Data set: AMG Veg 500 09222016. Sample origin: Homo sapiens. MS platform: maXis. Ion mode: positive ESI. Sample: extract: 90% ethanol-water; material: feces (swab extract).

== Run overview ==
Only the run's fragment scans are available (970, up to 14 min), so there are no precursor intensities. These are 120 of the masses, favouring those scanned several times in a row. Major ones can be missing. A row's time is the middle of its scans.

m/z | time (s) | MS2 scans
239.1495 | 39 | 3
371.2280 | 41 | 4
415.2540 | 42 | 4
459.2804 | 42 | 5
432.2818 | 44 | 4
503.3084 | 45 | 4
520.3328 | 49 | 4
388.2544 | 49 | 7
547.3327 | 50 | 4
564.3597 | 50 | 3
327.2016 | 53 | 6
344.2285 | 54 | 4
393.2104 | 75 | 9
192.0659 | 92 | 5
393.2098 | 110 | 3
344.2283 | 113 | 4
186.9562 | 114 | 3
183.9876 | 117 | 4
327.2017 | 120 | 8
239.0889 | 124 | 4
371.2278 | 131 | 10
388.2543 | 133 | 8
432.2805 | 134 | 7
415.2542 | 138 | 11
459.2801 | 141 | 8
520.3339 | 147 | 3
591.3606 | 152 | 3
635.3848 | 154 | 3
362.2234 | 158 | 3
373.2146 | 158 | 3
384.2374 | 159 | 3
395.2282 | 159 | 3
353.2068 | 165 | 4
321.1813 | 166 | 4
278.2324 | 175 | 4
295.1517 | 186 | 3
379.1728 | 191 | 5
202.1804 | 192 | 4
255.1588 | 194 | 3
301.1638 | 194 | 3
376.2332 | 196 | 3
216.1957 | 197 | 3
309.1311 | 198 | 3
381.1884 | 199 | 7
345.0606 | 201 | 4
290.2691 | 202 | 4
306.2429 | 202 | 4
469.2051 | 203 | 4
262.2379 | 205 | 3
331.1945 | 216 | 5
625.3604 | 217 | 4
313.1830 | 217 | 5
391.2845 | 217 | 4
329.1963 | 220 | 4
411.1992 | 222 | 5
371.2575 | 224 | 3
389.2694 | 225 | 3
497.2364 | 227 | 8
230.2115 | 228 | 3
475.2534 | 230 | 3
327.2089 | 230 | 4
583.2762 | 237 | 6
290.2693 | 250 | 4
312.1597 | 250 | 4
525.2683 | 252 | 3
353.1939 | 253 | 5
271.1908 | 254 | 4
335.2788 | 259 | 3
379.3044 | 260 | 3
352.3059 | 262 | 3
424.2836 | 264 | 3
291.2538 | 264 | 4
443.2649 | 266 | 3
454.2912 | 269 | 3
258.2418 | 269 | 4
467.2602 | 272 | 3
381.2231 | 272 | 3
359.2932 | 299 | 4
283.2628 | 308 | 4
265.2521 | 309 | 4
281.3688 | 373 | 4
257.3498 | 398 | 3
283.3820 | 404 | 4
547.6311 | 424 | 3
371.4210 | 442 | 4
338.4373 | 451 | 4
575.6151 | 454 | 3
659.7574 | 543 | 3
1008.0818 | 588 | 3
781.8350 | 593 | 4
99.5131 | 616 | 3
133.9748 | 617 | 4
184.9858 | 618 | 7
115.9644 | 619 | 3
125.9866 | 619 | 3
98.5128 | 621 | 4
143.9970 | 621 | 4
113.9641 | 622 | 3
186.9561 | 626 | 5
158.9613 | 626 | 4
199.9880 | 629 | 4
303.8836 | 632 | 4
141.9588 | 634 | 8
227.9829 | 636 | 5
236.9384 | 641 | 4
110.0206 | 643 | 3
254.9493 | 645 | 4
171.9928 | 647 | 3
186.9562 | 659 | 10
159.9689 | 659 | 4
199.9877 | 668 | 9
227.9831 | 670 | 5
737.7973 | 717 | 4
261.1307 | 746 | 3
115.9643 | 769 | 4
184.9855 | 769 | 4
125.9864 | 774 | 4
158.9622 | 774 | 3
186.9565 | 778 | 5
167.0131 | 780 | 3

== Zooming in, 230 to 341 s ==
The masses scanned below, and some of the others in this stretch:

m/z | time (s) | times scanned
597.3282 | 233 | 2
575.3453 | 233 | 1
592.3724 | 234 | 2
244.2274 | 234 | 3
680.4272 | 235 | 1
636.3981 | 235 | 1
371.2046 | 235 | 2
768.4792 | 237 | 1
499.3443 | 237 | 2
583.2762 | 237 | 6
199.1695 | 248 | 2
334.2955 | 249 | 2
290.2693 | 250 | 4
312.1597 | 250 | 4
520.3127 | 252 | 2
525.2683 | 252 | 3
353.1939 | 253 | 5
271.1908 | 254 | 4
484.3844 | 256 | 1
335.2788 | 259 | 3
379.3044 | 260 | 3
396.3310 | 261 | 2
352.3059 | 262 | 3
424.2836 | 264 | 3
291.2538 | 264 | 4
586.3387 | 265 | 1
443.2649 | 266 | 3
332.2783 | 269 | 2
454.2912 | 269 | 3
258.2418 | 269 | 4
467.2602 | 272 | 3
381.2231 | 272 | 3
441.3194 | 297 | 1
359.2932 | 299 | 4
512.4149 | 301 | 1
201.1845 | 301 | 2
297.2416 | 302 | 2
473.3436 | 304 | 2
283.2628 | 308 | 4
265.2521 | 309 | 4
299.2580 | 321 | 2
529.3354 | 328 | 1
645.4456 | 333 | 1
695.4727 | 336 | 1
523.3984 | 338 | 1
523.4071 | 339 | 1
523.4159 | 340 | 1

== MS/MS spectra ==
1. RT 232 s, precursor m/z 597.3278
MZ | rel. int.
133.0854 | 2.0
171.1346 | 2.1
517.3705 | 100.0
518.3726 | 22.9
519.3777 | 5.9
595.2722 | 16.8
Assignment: Tentatively CCCCCCCCCCCCOCCOCCOCCOCCOCCOCCOCCOS(=O)(=O)O or a related isomer (C26H54O11S, [M+Na]+). This ion alone may not settle the call.
Fragment ions: 517.3705 = C26H54NaO8+ loss of SO3

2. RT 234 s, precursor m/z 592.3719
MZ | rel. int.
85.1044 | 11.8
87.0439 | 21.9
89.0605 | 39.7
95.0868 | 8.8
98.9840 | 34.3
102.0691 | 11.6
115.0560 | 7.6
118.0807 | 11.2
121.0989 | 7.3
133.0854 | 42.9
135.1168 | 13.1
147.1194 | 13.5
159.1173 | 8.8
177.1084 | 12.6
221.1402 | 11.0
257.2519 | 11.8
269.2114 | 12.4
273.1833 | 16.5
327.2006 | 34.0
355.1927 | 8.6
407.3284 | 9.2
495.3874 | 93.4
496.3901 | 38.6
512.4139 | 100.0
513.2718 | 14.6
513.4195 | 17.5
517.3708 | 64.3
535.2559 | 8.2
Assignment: Appears at about the same time as scan 1, and the two masses fit one molecule, C26H54O11S, as [M+Na]+ there and [M+NH4]+ here. That would make the ion C26H58NO11S+.

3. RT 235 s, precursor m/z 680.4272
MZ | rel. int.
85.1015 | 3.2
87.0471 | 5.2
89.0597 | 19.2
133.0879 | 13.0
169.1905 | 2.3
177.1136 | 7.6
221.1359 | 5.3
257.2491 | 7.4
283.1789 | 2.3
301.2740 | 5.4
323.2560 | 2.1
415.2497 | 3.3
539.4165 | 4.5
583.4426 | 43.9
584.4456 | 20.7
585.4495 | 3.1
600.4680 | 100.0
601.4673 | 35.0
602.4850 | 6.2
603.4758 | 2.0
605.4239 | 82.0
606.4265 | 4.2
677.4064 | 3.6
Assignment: Neutral losses: SO3 to 600.4680. By mass alone: 89.0597 C4H9O2+. Possible markers: 89.0597 (polyethylene glycol unit).

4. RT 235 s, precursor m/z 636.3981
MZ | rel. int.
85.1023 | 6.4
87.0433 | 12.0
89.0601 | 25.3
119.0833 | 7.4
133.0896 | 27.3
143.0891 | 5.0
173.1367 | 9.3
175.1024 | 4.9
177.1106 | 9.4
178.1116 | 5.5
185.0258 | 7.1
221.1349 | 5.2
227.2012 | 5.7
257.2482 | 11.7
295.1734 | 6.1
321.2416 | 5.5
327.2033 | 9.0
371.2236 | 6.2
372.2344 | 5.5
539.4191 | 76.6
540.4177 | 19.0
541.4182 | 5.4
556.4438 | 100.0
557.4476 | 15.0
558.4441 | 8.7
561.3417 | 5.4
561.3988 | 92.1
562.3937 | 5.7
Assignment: Ion formula probably C31H58NO12+. This spectrum alone may not be enough to confirm it. Much of the strong signal is not assigned to this ion.

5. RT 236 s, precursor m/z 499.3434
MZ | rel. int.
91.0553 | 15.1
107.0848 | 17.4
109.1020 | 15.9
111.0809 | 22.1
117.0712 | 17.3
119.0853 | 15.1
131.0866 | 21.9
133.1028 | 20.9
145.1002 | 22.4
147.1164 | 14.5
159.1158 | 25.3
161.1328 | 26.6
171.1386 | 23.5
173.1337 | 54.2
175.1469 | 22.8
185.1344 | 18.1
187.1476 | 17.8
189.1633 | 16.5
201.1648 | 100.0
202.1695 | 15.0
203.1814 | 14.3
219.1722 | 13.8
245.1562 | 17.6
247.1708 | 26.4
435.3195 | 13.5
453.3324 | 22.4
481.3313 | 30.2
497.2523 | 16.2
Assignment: Neutral losses: H2O to 481.3313. By mass alone: 171.1386 C10H19O2+, 161.1328 C12H17+, 159.1158 C12H15+, 147.1164 C11H15+, 145.1002 C11H13+, 119.0853 C9H11+, 111.0809 C7H11O+, 107.0848 C8H11+.

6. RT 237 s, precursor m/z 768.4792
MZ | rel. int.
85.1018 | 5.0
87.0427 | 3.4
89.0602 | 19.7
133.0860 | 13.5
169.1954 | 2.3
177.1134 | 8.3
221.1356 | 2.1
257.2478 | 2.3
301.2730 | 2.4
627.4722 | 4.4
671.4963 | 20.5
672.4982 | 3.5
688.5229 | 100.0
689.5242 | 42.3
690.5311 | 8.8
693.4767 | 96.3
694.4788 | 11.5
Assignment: Neutral losses: SO3 to 688.5229. By mass alone: 133.0860 C6H13O3+, 89.0602 C4H9O2+, 85.1018 C6H13+. Possible markers: 89.0602 (polyethylene glycol unit).

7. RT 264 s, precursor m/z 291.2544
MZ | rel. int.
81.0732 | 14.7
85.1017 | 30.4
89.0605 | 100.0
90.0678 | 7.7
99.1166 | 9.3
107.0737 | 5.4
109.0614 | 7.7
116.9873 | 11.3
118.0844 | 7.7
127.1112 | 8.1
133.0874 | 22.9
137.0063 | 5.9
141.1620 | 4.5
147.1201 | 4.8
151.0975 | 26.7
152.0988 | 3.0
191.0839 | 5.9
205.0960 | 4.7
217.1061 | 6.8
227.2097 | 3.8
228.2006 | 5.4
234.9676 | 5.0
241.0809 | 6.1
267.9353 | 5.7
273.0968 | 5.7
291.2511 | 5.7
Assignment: Ion C16H35O4+, likely [M+H]+ of C16H34O4; structure open. A better scan would help confirm this.
Possible structures for C16H34O4 [M+H]+ (probability): 2-[2-(2-decoxyethoxy)ethoxy]ethanol, CCCCCCCCCCOCCOCCOCCO 26%; 2-[2-[2-(3-methylnonoxy)ethoxy]ethoxy]ethanol, CCCCCCC(C)CCOCCOCCOCCO 3%; not listed 71%
Fragment ions: 291.2511 = precursor; 127.1112 = C8H15O+; 99.1166 = C7H15+; 85.1017 = C6H13+

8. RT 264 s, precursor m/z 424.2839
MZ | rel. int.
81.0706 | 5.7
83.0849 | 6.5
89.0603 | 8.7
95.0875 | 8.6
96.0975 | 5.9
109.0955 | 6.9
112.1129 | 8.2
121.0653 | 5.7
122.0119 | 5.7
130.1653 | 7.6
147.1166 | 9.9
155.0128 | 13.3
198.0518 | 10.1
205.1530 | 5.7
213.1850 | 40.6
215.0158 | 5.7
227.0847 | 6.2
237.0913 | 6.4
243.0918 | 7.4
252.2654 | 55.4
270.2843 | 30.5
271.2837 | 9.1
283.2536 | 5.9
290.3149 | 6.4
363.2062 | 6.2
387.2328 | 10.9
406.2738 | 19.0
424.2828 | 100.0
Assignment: Neutral losses: H2O to 406.2738. By mass alone: 147.1166 C11H15+, 121.0653 C8H9O+, 89.0603 C4H9O2+, 83.0849 C6H11+, 81.0706 C6H9+. Possible markers: 89.0603 (polyethylene glycol unit).

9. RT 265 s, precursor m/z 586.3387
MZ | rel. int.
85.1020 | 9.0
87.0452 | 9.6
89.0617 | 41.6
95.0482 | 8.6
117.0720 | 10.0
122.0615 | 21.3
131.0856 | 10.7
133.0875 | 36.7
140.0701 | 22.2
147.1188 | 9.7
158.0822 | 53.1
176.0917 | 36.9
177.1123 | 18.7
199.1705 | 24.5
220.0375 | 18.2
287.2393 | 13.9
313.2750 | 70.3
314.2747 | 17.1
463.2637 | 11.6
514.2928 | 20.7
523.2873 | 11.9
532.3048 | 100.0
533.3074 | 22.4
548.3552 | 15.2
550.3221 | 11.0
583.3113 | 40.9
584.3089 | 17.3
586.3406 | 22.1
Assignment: Neutral losses: 3 H2O to 532.3048. By mass alone: 131.0856 C10H11+, 85.1020 C6H13+.

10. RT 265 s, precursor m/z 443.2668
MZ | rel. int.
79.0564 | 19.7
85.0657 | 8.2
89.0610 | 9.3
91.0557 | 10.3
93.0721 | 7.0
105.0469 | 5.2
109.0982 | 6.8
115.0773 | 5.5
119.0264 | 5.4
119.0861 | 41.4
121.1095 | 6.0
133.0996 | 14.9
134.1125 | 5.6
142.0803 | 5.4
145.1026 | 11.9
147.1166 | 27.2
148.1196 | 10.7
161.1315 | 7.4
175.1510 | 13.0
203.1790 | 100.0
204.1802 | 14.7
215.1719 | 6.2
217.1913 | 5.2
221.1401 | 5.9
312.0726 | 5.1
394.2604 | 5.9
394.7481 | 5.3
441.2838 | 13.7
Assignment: Ion formula probably C23H39O8+. A better scan would help confirm this.
Possible structures for C23H38O8 [M+H]+ (probability): Cochliobolin E, CC(=O)OCC1C2C(COC3OC(CO)C(O)C(O)C3O)=C(C)C1(C)CCC2C(C)C 16%; not listed 84%
Fragment ions: 203.1790 = C15H23+; 161.1315 = C12H17+; 147.1166 = C11H15+; 119.0861 = C9H11+

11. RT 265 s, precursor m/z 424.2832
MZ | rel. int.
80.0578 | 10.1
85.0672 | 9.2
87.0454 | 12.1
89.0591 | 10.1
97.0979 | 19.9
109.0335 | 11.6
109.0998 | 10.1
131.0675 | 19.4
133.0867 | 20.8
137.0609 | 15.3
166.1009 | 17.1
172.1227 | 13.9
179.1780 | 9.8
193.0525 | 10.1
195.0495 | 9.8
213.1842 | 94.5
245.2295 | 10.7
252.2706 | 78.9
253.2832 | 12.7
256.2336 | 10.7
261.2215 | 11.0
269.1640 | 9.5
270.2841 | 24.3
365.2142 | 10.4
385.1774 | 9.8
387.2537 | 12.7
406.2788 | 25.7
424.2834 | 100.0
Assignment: By mass alone: 89.0591 C4H9O2+.

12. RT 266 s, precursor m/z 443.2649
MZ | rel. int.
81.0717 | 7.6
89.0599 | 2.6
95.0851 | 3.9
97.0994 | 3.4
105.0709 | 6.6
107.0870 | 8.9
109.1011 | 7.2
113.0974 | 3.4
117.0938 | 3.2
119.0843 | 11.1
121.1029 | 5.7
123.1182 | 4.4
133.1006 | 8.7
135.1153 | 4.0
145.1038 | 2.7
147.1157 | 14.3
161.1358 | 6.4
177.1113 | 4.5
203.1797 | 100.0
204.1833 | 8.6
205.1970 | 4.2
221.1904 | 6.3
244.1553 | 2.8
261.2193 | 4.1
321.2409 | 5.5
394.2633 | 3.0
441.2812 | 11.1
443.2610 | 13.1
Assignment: Ion formula probably C23H39O8+.
Possible structures for C23H38O8 [M+H]+ (probability): Cochliobolin E, CC(=O)OCC1C2C(COC3OC(CO)C(O)C(O)C3O)=C(C)C1(C)CCC2C(C)C 11%; not listed 89%
Fragment ions: 443.2610 = precursor; 321.2409 = C20H33O3+; 261.2193 = C18H29O+; 221.1904 = C15H25O+; 203.1797 = C15H23+; 177.1113 = C8H17O4+; 147.1157 = C11H15+; 133.1006 = C10H13+; 119.0843 = C9H11+; 109.1011 = C8H13+

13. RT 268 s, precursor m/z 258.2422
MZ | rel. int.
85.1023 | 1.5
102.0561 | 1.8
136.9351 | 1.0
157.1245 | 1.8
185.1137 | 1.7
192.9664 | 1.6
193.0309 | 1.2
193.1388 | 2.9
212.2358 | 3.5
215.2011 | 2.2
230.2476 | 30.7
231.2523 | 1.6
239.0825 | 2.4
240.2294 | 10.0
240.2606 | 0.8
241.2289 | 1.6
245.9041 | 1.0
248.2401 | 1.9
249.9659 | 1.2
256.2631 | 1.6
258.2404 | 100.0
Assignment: Neutral losses: CO to 230.2476, CH2O2 to 212.2358.

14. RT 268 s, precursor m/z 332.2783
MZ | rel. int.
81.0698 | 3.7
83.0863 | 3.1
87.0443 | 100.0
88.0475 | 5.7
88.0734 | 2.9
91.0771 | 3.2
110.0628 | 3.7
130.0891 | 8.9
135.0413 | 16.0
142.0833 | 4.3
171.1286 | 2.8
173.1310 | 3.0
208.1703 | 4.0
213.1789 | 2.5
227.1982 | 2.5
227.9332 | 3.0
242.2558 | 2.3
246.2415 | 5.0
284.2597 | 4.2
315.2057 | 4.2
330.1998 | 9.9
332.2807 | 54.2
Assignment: Ion formula probably C18H38NO4+. A better scan would help confirm this.
Fragment ions: 332.2807 = precursor; 246.2415 = C14H32NO2+ loss of C4H6O2; 87.0443 = C4H7O2+

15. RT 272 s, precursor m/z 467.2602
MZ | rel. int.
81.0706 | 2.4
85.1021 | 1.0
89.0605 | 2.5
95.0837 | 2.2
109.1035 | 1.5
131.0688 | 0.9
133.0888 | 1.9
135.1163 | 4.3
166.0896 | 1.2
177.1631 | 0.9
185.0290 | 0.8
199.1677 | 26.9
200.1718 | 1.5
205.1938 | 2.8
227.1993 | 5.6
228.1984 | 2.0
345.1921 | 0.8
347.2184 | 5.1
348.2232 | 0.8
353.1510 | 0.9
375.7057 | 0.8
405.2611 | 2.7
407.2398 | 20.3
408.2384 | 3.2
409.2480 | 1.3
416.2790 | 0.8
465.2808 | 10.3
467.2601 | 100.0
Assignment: Ion C23H40NaO8+, likely [M+Na]+ of C23H40O8; structure open.
Fragment ions: 467.2601 = precursor; 407.2398 = C21H36NaO6+ loss of C2H4O2; 405.2611 = C22H38NaO5+ loss of CH2O3; 347.2184 = C19H32NaO4+; 227.1993 = C14H27O2+; 205.1938 = C15H25+; 199.1677 = C12H23O2+; 135.1163 = C10H15+; 89.0605 = C4H9O2+; 81.0706 = C6H9+

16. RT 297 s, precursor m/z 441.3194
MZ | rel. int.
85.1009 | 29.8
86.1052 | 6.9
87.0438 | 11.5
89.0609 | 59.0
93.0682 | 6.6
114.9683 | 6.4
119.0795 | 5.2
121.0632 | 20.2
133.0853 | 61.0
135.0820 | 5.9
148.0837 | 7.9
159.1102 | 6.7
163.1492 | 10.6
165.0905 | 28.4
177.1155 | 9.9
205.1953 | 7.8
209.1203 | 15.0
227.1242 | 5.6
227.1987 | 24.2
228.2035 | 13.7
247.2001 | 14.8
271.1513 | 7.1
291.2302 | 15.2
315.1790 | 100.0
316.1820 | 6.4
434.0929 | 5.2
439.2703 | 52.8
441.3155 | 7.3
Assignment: Ion C25H45O6+, likely [M+H]+ of C25H44O6; structure open. A better scan would help confirm this.
Possible structures for C25H44O6 [M+H]+ (probability): CCCCCCC(C)(C)c1ccc(OCCOCCOCCOCCOCCO)cc1 17%; CCCCCCCCCc1ccc(OCCOCCOCCOCCOCCO)cc1 16%; not listed 67%
Fragment ions: 441.3155 = precursor; 315.1790 = C16H27O6+; 291.2302 = C19H31O2+; 227.1987 = C14H27O2+; 205.1953 = C15H25+; 165.0905 = C10H13O2+; 87.0438 = C4H7O2+; 85.1009 = C6H13+

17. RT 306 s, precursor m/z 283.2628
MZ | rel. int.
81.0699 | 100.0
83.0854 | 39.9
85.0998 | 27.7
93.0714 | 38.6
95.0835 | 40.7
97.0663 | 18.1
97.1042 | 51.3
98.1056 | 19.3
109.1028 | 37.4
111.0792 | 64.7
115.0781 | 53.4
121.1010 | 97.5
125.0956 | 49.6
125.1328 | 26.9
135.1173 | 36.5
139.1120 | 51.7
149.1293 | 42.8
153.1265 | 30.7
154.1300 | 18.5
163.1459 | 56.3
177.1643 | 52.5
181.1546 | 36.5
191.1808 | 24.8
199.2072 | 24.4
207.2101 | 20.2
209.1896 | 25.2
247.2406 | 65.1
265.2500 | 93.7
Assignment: The ion is C18H35O2+. A better scan would help confirm this.

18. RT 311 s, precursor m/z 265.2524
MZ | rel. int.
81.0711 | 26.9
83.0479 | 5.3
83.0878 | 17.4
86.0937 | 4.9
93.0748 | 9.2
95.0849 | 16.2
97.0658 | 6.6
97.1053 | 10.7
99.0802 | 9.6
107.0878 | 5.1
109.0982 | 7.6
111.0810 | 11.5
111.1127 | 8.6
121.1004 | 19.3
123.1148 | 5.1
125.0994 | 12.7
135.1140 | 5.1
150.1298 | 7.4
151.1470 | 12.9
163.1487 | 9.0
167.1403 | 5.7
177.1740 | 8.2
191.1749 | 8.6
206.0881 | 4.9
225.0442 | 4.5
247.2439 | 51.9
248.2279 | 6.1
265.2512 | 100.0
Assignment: The ion is C18H33O+.

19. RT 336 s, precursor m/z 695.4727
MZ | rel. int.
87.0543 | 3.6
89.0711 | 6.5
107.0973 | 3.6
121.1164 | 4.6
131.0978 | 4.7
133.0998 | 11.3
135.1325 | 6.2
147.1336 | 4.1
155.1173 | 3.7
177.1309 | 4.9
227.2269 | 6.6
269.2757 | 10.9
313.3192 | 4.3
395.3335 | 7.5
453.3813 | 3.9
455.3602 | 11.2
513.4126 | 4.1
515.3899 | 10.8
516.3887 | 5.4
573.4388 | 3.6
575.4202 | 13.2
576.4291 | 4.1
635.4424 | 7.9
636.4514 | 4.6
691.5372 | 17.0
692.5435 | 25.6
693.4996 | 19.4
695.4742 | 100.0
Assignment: By mass alone: 89.0711 C3H9N2O+, 87.0543 C3H7N2O+.

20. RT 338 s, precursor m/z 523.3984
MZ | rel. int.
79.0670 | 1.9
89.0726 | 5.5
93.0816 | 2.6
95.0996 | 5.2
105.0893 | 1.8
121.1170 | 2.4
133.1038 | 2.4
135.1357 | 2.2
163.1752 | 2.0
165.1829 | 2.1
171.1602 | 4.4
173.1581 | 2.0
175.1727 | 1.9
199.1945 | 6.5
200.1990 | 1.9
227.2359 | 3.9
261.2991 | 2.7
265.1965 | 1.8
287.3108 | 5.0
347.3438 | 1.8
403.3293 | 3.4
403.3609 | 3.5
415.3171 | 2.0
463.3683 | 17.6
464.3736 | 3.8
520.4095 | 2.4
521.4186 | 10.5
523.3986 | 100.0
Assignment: No confident match or formula.

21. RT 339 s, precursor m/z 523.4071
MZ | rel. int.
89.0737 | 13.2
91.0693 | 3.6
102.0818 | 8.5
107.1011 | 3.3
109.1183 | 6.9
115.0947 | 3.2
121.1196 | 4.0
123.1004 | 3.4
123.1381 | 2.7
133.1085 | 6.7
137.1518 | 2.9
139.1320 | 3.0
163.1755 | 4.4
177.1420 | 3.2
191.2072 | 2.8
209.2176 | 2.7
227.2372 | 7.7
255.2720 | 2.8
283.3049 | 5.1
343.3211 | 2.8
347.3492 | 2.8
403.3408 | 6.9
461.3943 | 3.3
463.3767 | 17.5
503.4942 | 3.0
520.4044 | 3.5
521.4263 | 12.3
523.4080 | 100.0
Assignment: No confident match or formula.

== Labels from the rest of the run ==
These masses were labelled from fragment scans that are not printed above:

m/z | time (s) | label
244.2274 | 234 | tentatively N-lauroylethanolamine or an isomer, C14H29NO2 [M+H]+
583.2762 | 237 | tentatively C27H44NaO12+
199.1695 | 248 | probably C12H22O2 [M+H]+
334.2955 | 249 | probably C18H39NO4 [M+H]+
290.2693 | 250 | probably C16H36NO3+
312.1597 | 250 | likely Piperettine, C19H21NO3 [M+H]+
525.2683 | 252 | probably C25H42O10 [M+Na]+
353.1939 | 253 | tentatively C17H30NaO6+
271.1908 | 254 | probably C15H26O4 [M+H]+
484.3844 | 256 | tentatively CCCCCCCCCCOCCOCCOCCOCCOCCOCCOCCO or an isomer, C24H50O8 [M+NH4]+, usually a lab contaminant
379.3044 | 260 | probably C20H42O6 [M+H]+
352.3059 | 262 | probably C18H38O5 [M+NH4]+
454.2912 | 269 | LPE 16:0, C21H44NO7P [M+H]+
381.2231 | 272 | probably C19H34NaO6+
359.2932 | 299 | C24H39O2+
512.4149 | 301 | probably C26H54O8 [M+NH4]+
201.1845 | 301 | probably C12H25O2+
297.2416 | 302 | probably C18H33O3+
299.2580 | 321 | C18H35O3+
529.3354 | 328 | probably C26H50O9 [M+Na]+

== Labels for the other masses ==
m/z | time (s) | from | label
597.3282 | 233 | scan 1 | tentatively CCCCCCCCCCCCOCCOCCOCCOCCOCCOCCOCCOS(=O)(=O)O or an isomer, C26H54O11S [M+Na]+, usually a lab contaminant
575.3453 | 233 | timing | probably [M+H]+ of the molecule that gives 597.3282 (tentatively CCCCCCCCCCCCOCCOCCOCCOCCOCCOCCOCCOS(=O)(=O)O or an isomer), usually a lab contaminant
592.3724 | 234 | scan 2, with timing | probably [M+NH4]+ of the molecule that gives 597.3282 (tentatively CCCCCCCCCCCCOCCOCCOCCOCCOCCOCCOCCOS(=O)(=O)O or an isomer), usually a lab contaminant
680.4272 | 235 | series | probably a PEG-type polymer or detergent, one of a series 44.026 Da apart in neutral mass
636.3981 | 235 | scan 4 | tentatively C31H58NO12+ (the spectrum may be mixed), in a PEG-type series, so probably a contaminant
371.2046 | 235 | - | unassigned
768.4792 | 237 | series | probably a PEG-type polymer or detergent, one of a series 44.026 Da apart in neutral mass
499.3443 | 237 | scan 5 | unassigned
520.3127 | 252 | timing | probably [M+NH4]+ of the molecule that gives 525.2683 (C25H42O10)
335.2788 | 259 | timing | probably [M+H]+ of the molecule that gives 352.3059 (C18H38O5)
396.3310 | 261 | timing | probably [M+NH4]+ of the molecule that gives 379.3044 (C20H42O6)
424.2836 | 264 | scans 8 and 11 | unassigned
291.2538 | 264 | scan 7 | probably C16H34O4 [M+H]+
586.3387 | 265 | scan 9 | unassigned
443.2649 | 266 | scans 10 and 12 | tentatively C23H39O8+
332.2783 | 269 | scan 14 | tentatively C18H38NO4+
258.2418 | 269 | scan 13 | unassigned
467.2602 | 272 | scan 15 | probably C23H40O8 [M+Na]+
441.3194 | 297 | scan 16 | probably C25H44O6 [M+H]+
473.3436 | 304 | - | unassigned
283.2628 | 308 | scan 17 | probably C18H35O2+
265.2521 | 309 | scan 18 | probably C18H33O+
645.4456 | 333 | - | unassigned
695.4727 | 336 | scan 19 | unassigned
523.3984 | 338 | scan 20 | unassigned
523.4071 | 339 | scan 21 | unassigned
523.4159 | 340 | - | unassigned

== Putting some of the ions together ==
- At 233 s, 3 masses probably come from one molecule, tentatively CCCCCCCCCCCCOCCOCCOCCOCCOCCOCCOCCOS(=O)(=O)O or an isomer (C26H54O11S), usually a lab contaminant: 597.3282 [M+Na]+, 575.3453 [M+H]+ and 592.3724 [M+NH4]+.
- At 252 s, 2 masses probably come from one molecule, C25H42O10: 525.2683 [M+Na]+ and 520.3127 [M+NH4]+.
- At 260 s, 2 masses probably come from one molecule, C20H42O6: 379.3044 [M+H]+ and 396.3310 [M+NH4]+.
- At 262 s, 2 masses probably come from one molecule, C18H38O5: 352.3059 [M+NH4]+ and 335.2788 [M+H]+.